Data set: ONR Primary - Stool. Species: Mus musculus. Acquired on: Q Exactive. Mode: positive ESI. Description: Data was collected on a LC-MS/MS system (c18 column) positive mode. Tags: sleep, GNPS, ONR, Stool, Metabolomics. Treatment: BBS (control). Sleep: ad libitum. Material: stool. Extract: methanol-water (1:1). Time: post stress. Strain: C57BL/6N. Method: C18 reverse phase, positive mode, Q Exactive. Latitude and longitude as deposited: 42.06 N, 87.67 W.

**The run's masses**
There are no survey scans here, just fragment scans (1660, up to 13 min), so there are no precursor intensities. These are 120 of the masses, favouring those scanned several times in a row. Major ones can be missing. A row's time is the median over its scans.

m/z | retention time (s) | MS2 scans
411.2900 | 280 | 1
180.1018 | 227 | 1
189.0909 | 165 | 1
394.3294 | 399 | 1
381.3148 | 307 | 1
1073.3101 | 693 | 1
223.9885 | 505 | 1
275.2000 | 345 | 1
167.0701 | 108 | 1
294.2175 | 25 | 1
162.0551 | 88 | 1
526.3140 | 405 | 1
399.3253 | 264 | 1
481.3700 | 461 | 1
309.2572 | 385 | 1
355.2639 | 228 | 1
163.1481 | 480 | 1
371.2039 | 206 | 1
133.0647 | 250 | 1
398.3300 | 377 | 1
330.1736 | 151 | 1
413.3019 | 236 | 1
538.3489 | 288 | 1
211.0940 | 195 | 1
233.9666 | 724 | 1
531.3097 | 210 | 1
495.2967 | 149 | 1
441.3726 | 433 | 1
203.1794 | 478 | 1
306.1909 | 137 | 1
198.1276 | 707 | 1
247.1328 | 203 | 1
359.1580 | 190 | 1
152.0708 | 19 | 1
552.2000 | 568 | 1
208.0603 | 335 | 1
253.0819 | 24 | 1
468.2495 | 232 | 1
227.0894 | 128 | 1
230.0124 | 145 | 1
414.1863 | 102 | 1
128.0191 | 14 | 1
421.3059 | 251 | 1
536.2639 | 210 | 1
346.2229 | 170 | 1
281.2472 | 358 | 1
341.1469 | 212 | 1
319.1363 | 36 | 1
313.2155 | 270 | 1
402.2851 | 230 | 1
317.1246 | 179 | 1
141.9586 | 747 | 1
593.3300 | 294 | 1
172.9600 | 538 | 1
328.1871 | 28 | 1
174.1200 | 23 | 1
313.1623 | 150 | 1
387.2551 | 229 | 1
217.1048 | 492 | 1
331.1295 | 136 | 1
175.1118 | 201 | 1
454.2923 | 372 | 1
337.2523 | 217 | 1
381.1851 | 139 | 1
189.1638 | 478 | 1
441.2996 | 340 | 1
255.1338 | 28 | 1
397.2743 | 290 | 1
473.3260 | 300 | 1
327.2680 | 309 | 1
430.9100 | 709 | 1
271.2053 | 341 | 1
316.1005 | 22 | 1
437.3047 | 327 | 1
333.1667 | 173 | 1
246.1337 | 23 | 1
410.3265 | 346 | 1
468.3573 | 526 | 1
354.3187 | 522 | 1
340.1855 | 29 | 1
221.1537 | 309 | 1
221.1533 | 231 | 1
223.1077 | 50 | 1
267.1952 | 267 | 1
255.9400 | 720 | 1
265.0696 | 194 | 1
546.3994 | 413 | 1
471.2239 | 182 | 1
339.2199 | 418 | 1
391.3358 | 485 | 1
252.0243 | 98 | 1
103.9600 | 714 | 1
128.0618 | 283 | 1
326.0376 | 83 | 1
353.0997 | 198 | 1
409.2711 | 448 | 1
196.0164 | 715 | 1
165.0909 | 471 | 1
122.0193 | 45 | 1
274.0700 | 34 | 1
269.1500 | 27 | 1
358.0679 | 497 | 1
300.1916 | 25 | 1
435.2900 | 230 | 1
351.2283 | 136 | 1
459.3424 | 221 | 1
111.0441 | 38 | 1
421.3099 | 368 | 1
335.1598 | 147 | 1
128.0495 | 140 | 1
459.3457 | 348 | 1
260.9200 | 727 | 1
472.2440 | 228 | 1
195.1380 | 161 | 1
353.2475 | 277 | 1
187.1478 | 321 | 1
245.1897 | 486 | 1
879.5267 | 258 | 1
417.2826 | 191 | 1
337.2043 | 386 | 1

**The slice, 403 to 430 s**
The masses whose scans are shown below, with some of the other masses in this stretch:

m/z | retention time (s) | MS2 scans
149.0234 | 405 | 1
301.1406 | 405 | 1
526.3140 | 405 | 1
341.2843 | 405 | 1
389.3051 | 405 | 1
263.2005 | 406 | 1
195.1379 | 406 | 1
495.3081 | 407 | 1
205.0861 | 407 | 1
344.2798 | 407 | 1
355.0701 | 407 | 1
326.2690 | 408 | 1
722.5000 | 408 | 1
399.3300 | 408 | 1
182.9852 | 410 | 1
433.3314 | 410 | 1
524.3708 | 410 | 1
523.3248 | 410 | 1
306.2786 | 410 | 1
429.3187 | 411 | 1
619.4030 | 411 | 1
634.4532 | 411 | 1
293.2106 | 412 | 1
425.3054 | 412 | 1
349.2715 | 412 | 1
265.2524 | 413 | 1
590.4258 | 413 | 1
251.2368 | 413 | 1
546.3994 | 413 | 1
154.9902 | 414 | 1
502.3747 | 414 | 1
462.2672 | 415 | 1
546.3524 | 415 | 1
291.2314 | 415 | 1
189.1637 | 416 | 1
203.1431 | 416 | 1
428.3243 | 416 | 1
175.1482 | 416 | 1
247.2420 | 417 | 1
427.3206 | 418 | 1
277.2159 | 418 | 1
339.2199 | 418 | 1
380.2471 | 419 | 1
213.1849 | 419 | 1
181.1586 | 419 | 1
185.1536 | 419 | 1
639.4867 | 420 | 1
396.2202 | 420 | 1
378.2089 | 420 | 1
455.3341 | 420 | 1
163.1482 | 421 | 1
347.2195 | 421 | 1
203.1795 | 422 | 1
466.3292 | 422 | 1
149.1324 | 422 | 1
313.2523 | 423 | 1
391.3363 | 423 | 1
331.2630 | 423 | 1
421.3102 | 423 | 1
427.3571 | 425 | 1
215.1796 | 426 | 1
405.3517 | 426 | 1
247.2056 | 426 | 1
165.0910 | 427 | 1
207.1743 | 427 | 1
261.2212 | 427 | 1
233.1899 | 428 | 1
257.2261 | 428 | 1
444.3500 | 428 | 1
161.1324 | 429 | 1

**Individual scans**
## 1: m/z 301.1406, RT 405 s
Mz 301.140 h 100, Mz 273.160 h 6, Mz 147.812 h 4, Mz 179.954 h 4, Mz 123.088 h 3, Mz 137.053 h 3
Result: Ion formula probably C16H22NaO4+.

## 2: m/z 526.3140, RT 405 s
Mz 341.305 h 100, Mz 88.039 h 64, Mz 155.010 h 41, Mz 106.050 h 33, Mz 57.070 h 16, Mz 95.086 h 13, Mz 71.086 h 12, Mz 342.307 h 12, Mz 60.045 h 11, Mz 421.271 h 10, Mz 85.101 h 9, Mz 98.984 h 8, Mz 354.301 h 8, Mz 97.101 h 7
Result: Peaks explained: 341.305 C21H41O3+, 155.010 C3H8O5P+, 106.050 C3H8NO3+, 88.039 C3H6NO2+. Tentatively the lipid LPS 18:0 (C24H48NO9P, [M+H]+).

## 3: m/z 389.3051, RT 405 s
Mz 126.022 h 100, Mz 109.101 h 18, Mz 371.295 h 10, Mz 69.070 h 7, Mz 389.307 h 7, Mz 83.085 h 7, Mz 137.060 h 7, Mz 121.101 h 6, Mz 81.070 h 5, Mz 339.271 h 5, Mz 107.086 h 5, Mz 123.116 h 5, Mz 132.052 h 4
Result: Precursor loses H2O to 371.295. Ion formula probably C25H41O3+. This scan alone may not settle the call. Some main peaks are unassigned, so the spectrum may be mixed.

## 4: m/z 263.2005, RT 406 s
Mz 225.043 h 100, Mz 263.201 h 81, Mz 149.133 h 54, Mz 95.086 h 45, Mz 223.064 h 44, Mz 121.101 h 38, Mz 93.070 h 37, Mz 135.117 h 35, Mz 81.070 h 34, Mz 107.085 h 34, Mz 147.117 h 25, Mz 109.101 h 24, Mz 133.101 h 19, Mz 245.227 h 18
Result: Peaks explained: 149.133 C11H17+, 135.117 C10H15+, 121.101 C9H13+, 95.086 C7H11+, 93.070 C7H9+, 81.070 C6H9+. Composition C17H27O2+; not identified further.

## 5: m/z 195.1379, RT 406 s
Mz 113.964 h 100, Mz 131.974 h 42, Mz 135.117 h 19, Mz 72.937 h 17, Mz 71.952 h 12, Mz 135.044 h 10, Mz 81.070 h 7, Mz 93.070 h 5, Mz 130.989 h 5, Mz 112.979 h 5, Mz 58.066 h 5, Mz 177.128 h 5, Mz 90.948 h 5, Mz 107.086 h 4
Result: Precursor loses C2H4O2 to 135.117. Ion C12H19O2+, likely [M+H]+ of C12H18O2; structure open. Some main peaks are unassigned, so the spectrum may be mixed.

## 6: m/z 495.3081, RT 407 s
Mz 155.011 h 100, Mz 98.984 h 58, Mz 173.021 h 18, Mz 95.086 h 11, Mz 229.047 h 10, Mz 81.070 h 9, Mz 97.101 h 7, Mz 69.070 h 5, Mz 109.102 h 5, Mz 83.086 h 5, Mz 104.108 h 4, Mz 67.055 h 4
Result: Assigned product ions: 173.021 C3H10O6P+, 155.011 C3H8O5P+, 98.984 H4O4P+. Ion C24H48O8P+, likely [M+H]+ of C24H47O8P; structure open. Likely class: Glycerophospholipids.

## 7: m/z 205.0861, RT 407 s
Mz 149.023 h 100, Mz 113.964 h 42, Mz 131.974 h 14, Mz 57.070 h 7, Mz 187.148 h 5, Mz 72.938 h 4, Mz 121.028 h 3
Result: Precursor loses C4H8 to 149.023. [M+H-H2O]+ of C12H14O4, probably Monobutyl phthalate, CCCCOC(=O)c1ccccc1C(=O)O. Likely class: Benzene and substituted derivatives.
Structure candidates for C12H14O4 [M+H-H2O]+, most likely first: 0.74 Monobutyl phthalate, CCCCOC(=O)c1ccccc1C(=O)O; 0.26 something else

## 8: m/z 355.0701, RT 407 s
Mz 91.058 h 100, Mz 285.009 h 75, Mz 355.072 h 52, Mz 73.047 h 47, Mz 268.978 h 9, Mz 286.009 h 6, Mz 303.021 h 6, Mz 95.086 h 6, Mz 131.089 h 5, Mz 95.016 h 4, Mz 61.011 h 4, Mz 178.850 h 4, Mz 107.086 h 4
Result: Likely siloxane background ion.

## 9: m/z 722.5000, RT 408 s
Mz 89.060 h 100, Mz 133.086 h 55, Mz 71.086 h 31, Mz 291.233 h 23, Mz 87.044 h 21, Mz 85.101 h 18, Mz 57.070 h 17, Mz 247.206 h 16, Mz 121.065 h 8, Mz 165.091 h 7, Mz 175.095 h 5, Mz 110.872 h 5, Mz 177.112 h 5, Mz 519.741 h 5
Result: Fragments: 133.086 C6H13O3+, 89.060 C4H9O2+. Tentatively CCCCCCCCCc1ccc(OCCOCCOCCOCCOCCOCCOCCOCCOCCOCCOCCO)cc1 or a related isomer (C37H68O12, [M+NH4]+). Likely class: Phenol ethers.
Structure candidates for C37H68O12 [M+NH4]+, most likely first: 0.37 CCCCCCCCCc1ccc(OCCOCCOCCOCCOCCOCCOCCOCCOCCOCCOCCO)cc1; 0.11 CCCCCCC(C)(C)c1ccc(OCCOCCOCCOCCOCCOCCOCCOCCOCCOCCOCCO)cc1; 0.06 CCC(C)CCC(CC)c1ccc(OCCOCCOCCOCCOCCOCCOCCOCCOCCOCCOCCO)cc1; 0.46 something else

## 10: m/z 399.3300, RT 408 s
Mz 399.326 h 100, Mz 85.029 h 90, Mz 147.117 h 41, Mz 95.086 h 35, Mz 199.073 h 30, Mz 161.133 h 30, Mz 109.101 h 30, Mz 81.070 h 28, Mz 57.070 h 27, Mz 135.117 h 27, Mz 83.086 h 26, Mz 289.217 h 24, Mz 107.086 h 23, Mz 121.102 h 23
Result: Low-mass fragments fit 161.133 C12H17+, 147.117 C11H15+, 109.101 C8H13+, 95.086 C7H11+, 85.029 C4H5O2+.

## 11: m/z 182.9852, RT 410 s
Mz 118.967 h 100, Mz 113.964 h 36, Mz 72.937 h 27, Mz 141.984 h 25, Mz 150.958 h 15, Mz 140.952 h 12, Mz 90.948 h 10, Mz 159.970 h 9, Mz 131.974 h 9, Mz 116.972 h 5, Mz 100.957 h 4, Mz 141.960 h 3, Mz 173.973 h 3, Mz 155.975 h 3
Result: Likely inorganic or metal-containing ion.

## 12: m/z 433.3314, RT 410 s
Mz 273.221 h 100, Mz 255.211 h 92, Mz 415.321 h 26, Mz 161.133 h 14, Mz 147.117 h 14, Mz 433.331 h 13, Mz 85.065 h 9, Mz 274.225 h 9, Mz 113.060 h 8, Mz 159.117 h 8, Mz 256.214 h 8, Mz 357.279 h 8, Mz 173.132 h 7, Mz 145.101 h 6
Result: Precursor loses H2O to 415.321. Tentatively Barbourgenin, CC1C2C(CC3C4CCC5CC(O)CCC5(C)C4CCC32C)OC12CCC(CO)CO2 or a related isomer (C27H44O4, [M+H]+).

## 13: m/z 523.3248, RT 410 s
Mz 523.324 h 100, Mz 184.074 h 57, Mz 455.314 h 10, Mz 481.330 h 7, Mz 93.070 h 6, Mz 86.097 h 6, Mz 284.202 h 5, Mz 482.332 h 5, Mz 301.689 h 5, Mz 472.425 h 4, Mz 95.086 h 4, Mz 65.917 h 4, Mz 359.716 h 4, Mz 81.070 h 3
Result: Low-mass fragments fit 95.086 C7H11+, 93.070 C7H9+, 86.097 C5H12N+, 81.070 C6H9+.

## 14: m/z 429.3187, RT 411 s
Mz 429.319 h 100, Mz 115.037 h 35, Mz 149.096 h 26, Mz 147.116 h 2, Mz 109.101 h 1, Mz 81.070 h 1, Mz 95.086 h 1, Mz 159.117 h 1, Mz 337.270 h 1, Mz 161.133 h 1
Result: Ion C22H46NaO6+, likely [M+Na]+ of C22H46O6; structure open.

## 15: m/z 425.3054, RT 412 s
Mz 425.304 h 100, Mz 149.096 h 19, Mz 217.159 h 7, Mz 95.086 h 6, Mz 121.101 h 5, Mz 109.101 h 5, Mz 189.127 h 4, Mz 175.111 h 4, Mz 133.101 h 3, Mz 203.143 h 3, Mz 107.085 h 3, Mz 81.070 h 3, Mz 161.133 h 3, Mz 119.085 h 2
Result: Ion C28H41O3+, likely [M+H]+ of C28H40O3; structure open.

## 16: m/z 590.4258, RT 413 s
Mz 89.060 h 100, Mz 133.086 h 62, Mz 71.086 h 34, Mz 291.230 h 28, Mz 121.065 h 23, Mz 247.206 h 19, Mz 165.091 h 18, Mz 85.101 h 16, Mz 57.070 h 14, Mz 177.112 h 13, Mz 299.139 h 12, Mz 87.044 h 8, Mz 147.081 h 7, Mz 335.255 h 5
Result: Tentatively CCCCCCCCCc1ccc(OCCOCCOCCOCCOCCOCCOCCOCCO)cc1 or a related isomer (C31H56O9, [M+NH4]+). Likely class: Phenol ethers.
Structure candidates for C31H56O9 [M+NH4]+, most likely first: 0.42 CCCCCCCCCc1ccc(OCCOCCOCCOCCOCCOCCOCCOCCO)cc1; 0.07 CCCCCCC(C)(C)c1ccc(OCCOCCOCCOCCOCCOCCOCCOCCO)cc1; 0.03 CCC(C)CCC(CC)c1ccc(OCCOCCOCCOCCOCCOCCOCCOCCO)cc1; 0.48 something else

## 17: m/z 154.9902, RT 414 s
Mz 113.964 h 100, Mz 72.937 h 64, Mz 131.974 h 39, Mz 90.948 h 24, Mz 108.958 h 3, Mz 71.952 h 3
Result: Likely inorganic or metal-containing ion.

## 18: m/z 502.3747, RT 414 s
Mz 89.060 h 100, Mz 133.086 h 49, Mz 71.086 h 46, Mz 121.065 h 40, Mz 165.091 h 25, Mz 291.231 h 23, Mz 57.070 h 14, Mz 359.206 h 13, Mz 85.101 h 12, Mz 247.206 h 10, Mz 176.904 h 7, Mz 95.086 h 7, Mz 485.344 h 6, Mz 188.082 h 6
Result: Ion C27H52NO7+, likely [M+NH4]+ of C27H48O7; structure open. Likely class: Benzene and substituted derivatives.
Structure candidates for C27H48O7 [M+NH4]+, most likely first: 0.21 CCCCCCC(C)(C)c1ccc(OCCOCCOCCOCCOCCOCCO)cc1; 0.14 CCCCCCCCCc1ccc(OCCOCCOCCOCCOCCOCCO)cc1; 0.65 something else

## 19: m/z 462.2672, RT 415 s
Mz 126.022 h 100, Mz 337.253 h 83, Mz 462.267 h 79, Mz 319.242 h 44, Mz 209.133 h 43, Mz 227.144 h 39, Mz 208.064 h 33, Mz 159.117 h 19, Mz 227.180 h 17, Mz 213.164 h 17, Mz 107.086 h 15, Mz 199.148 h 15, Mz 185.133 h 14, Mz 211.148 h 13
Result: Fragments: 337.253 C24H33O+, 319.242 C24H31+, 209.133 C16H17+, 126.022 C2H8NO3S+. Ion formula probably C26H40NO4S+.

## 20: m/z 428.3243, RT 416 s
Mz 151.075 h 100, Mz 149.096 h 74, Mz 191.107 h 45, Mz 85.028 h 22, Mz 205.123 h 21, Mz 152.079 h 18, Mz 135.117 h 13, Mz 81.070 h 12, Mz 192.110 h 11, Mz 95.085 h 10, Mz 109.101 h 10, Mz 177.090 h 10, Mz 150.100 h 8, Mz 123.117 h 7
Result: Composition C28H43O3+; not identified further. Likely class: Prenol lipids. What was isolated is the M+1 isotope of that ion.

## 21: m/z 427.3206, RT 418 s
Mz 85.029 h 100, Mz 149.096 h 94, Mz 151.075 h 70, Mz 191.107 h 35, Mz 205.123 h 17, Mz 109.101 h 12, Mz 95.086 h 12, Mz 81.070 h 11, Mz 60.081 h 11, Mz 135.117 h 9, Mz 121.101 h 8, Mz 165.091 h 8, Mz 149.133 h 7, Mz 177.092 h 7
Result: Fragments: 205.123 C13H17O2+, 191.107 C12H15O2+, 151.075 C9H11O2+, 149.096 C10H13O+, 109.101 C8H13+, 85.029 C4H5O2+. Ion C28H43O3+, likely [M+H]+ of C28H42O3; structure open. Likely class: Prenol lipids.

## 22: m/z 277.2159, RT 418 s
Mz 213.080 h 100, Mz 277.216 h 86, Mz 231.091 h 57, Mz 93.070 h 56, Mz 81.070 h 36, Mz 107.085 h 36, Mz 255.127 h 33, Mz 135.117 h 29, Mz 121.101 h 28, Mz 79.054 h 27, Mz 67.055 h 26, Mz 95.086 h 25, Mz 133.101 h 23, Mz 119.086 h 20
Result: Composition C18H29O2+; not identified further.

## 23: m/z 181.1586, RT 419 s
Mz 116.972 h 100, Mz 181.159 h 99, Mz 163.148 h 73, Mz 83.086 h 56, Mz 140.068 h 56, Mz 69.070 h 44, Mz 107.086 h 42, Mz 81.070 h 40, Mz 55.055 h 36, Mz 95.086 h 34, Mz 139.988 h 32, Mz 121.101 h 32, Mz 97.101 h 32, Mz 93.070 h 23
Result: Precursor loses H2O to 163.148. Assigned ions: 163.148 C12H19+, 107.086 C8H11+, 83.086 C6H11+, 69.070 C5H9+. Composition C12H21O+; not identified further.

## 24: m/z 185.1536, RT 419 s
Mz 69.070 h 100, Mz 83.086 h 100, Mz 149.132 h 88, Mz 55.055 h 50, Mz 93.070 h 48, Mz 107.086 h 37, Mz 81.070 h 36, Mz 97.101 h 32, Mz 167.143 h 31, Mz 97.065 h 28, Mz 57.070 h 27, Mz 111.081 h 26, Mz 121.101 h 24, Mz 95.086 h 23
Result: Precursor loses H2O to 167.143, 2 H2O to 149.132. Peaks explained: 149.132 C11H17+, 83.086 C6H11+, 69.070 C5H9+. [M+H]+ of C11H20O2; probably delta-Undecalactone, CCCCCCC1CCCC(=O)O1 or a near isomer.
Structure candidates, most likely first: 0.31 delta-Undecalactone, CCCCCCC1CCCC(=O)O1 as [M+H]+; 0.06 11-hydroxyundecanoic acid, O=C(O)CCCCCCCCCCO as [M+H-H2O]+; 0.04 CCCCCCC1(C)CCC(=O)O1 as [M+H]+; 0.59 something else

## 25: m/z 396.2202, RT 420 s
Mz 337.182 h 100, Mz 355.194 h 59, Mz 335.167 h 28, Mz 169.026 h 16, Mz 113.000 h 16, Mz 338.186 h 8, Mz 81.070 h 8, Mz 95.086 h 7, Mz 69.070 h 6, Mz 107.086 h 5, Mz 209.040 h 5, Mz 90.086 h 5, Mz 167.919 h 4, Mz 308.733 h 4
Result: Low-mass fragments fit 107.086 C8H11+, 95.086 C7H11+, 81.070 C6H9+, 69.070 C5H9+.

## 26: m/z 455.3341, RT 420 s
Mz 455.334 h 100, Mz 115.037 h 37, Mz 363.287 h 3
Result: Ion C24H48NaO6+, likely [M+Na]+ of C24H48O6; structure open. Likely class: Fatty Acyls.

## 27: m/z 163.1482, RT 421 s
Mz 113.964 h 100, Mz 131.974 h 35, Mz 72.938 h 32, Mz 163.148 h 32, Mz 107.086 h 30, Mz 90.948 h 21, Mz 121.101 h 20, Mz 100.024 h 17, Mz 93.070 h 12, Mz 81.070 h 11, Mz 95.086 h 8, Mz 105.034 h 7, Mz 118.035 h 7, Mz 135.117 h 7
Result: Precursor loses C3H6 to 121.101, C4H8 to 107.086. Composition C12H19+; not identified further. This scan alone may not settle the call. Some main peaks are unassigned, so the spectrum may be mixed.

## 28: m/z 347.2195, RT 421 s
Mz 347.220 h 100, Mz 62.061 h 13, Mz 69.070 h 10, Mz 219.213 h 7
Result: Ion formula probably C19H32NaO4+. This scan alone may not settle the call.

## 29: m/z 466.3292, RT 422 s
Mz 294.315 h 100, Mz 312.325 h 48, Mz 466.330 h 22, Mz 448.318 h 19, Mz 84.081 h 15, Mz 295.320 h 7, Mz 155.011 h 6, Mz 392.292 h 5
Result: Ion C23H49NO6P+, likely [M+H]+ of C23H48NO6P; structure open. Likely class: Glycerophospholipids.

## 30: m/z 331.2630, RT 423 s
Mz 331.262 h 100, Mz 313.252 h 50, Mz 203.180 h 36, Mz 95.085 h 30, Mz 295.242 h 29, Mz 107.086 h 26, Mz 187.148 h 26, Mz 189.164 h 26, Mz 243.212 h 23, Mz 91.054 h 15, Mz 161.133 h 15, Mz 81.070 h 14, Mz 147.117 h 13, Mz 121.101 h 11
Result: Composition C22H35O2+; not identified further.

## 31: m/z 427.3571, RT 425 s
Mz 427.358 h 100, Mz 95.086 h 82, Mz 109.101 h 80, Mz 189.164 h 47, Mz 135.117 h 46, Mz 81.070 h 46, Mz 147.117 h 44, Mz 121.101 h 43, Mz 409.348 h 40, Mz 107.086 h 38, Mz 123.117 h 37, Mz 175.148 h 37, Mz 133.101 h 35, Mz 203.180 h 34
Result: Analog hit: 24(S)-hydroxycholesterol | CC(C)C(O)CCC(C)C1CCC2C3CC=C4CC(O)CCC4(C)C3CCC12C | [M+H-H2O]+ | delta +42.0106 | +C2H2O. That gives C29H47O2+. The link is tentative.

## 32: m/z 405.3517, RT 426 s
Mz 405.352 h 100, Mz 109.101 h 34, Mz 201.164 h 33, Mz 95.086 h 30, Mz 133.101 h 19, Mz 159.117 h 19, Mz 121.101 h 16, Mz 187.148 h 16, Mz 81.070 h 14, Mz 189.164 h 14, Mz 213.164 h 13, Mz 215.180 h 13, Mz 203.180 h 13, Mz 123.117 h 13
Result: Composition C30H45+; not identified further.

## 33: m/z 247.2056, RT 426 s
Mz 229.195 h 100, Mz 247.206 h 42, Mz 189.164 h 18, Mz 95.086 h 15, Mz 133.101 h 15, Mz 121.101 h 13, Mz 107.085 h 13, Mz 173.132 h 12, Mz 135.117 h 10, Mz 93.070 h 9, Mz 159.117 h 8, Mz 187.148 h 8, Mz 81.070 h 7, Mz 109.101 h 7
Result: Composition C17H27O+; not identified further.
Structure candidates for C17H26O [M+H]+, most likely first: 0.13 CC(=O)CC1(C)C2CC3(CC=C2C)C(C)CCC13; 0.03 CCC=CCC=CCC=CCC=CCCC(C)=O (in silico); 0.84 something else

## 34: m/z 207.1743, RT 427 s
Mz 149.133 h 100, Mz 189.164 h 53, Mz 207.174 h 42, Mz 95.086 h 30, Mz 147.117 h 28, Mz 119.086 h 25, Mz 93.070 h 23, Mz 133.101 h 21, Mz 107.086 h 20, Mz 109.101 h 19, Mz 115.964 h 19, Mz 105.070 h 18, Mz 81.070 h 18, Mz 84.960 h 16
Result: Composition C14H23O+; not identified further.
Structure candidates for C14H22O [M+H]+, most likely first: 0.10 alpha-Irone, CC(=O)C=CC1C(C)=CCC(C)C1(C)C; 0.90 something else

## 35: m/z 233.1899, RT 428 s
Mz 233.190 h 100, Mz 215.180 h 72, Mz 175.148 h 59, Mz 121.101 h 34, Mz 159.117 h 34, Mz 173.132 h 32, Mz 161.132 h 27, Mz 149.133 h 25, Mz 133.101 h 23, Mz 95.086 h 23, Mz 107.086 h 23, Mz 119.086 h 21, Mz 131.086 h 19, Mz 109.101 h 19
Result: Composition C16H25O+; not identified further.

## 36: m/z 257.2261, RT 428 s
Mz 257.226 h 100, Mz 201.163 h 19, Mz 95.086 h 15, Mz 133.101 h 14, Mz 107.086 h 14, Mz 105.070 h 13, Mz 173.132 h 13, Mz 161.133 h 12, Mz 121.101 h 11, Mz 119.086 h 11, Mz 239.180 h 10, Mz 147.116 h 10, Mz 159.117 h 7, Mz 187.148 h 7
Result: Composition C19H29+; not identified further.

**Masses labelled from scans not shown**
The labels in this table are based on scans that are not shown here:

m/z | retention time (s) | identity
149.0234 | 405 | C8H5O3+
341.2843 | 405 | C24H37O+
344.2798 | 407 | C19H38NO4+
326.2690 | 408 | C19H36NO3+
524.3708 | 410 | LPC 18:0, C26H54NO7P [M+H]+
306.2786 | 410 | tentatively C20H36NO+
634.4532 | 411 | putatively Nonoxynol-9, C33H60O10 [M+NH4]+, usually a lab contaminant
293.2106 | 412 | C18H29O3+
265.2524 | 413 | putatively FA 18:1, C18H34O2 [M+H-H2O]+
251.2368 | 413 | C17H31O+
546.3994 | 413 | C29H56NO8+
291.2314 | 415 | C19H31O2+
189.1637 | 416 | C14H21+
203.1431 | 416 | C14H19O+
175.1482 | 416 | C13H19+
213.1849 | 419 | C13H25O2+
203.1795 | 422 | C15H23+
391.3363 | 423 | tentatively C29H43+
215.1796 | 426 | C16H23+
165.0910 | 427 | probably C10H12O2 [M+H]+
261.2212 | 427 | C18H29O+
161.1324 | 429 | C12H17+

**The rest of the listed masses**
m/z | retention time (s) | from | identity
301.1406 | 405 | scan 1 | tentatively C16H22NaO4+
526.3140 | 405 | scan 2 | tentatively LPS 18:0, C24H48NO9P [M+H]+
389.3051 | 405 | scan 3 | tentatively C25H41O3+ (the spectrum may be mixed)
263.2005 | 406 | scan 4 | C17H27O2+
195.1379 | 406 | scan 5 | probably C12H18O2 [M+H]+ (the spectrum may be mixed)
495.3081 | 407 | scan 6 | probably C24H47O8P [M+H]+
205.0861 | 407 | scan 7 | likely Monobutyl phthalate, C12H14O4 [M+H-H2O]+, usually a lab contaminant
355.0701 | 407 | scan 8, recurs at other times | probably a siloxane background ion (perhaps background, or a peak's tail)
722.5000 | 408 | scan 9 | tentatively CCCCCCCCCc1ccc(OCCOCCOCCOCCOCCOCCOCCOCCOCCOCCOCCO)cc1 or an isomer, C37H68O12 [M+NH4]+, usually a lab contaminant
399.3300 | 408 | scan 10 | unlabelled
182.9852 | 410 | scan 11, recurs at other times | probably an inorganic or metal-containing ion (perhaps background, or a peak's tail)
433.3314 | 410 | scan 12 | tentatively Barbourgenin or an isomer, C27H44O4 [M+H]+
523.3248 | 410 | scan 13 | unlabelled
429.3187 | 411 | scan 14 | probably C22H46O6 [M+Na]+
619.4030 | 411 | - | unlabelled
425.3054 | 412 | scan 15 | probably C28H40O3 [M+H]+
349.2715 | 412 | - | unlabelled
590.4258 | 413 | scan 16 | tentatively CCCCCCCCCc1ccc(OCCOCCOCCOCCOCCOCCOCCOCCO)cc1 or an isomer, C31H56O9 [M+NH4]+, usually a lab contaminant
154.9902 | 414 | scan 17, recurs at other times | probably an inorganic or metal-containing ion (perhaps background, or a peak's tail)
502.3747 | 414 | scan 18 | probably C27H48O7 [M+NH4]+
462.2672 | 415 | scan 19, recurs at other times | tentatively C26H40NO4S+ (perhaps background, or a peak's tail)
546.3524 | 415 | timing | probably [M+Na]+ of the molecule that gives 524.3708 (LPC 18:0)
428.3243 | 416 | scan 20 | perhaps an isotope peak of C28H43O3+
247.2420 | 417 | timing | probably [M+H-2H2O]+ of the molecule that gives 265.2524 (putatively FA 18:1)
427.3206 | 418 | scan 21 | probably C28H42O3 [M+H]+
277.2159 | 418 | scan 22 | C18H29O2+
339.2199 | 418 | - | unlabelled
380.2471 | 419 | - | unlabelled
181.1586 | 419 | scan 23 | C12H21O+
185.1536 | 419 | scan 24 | likely delta-Undecalactone or an isomer, C11H20O2 [M+H]+
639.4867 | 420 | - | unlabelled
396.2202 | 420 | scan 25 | unlabelled
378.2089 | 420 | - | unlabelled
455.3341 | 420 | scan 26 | probably C24H48O6 [M+Na]+
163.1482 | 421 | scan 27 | probably C12H19+ (the spectrum may be mixed)
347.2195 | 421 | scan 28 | tentatively C19H32NaO4+
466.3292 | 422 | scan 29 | probably C23H48NO6P [M+H]+
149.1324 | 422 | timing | probably [M+H-2H2O]+ of the molecule that gives 185.1536 (likely delta-Undecalactone or an isomer)
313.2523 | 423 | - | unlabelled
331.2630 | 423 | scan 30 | C22H35O2+
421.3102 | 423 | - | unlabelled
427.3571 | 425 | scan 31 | C29H47O2+
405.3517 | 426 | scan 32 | C30H45+
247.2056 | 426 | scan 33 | C17H27O+
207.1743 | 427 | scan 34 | C14H23O+
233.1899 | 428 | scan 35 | C16H25O+
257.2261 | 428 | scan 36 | C19H29+
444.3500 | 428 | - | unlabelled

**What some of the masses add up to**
- At 410 s, 2 masses probably come from one molecule, LPC 18:0 (C26H54NO7P): 524.3708 [M+H]+ and 546.3524 [M+Na]+.
- At 413 s, 2 masses probably come from one molecule, putatively FA 18:1 (C18H34O2): 265.2524 [M+H-H2O]+ and 247.2420 [M+H-2H2O]+.
- At 419 s, 2 masses probably come from one molecule, likely delta-Undecalactone or an isomer (C11H20O2): 185.1536 [M+H]+ and 149.1324 [M+H-2H2O]+.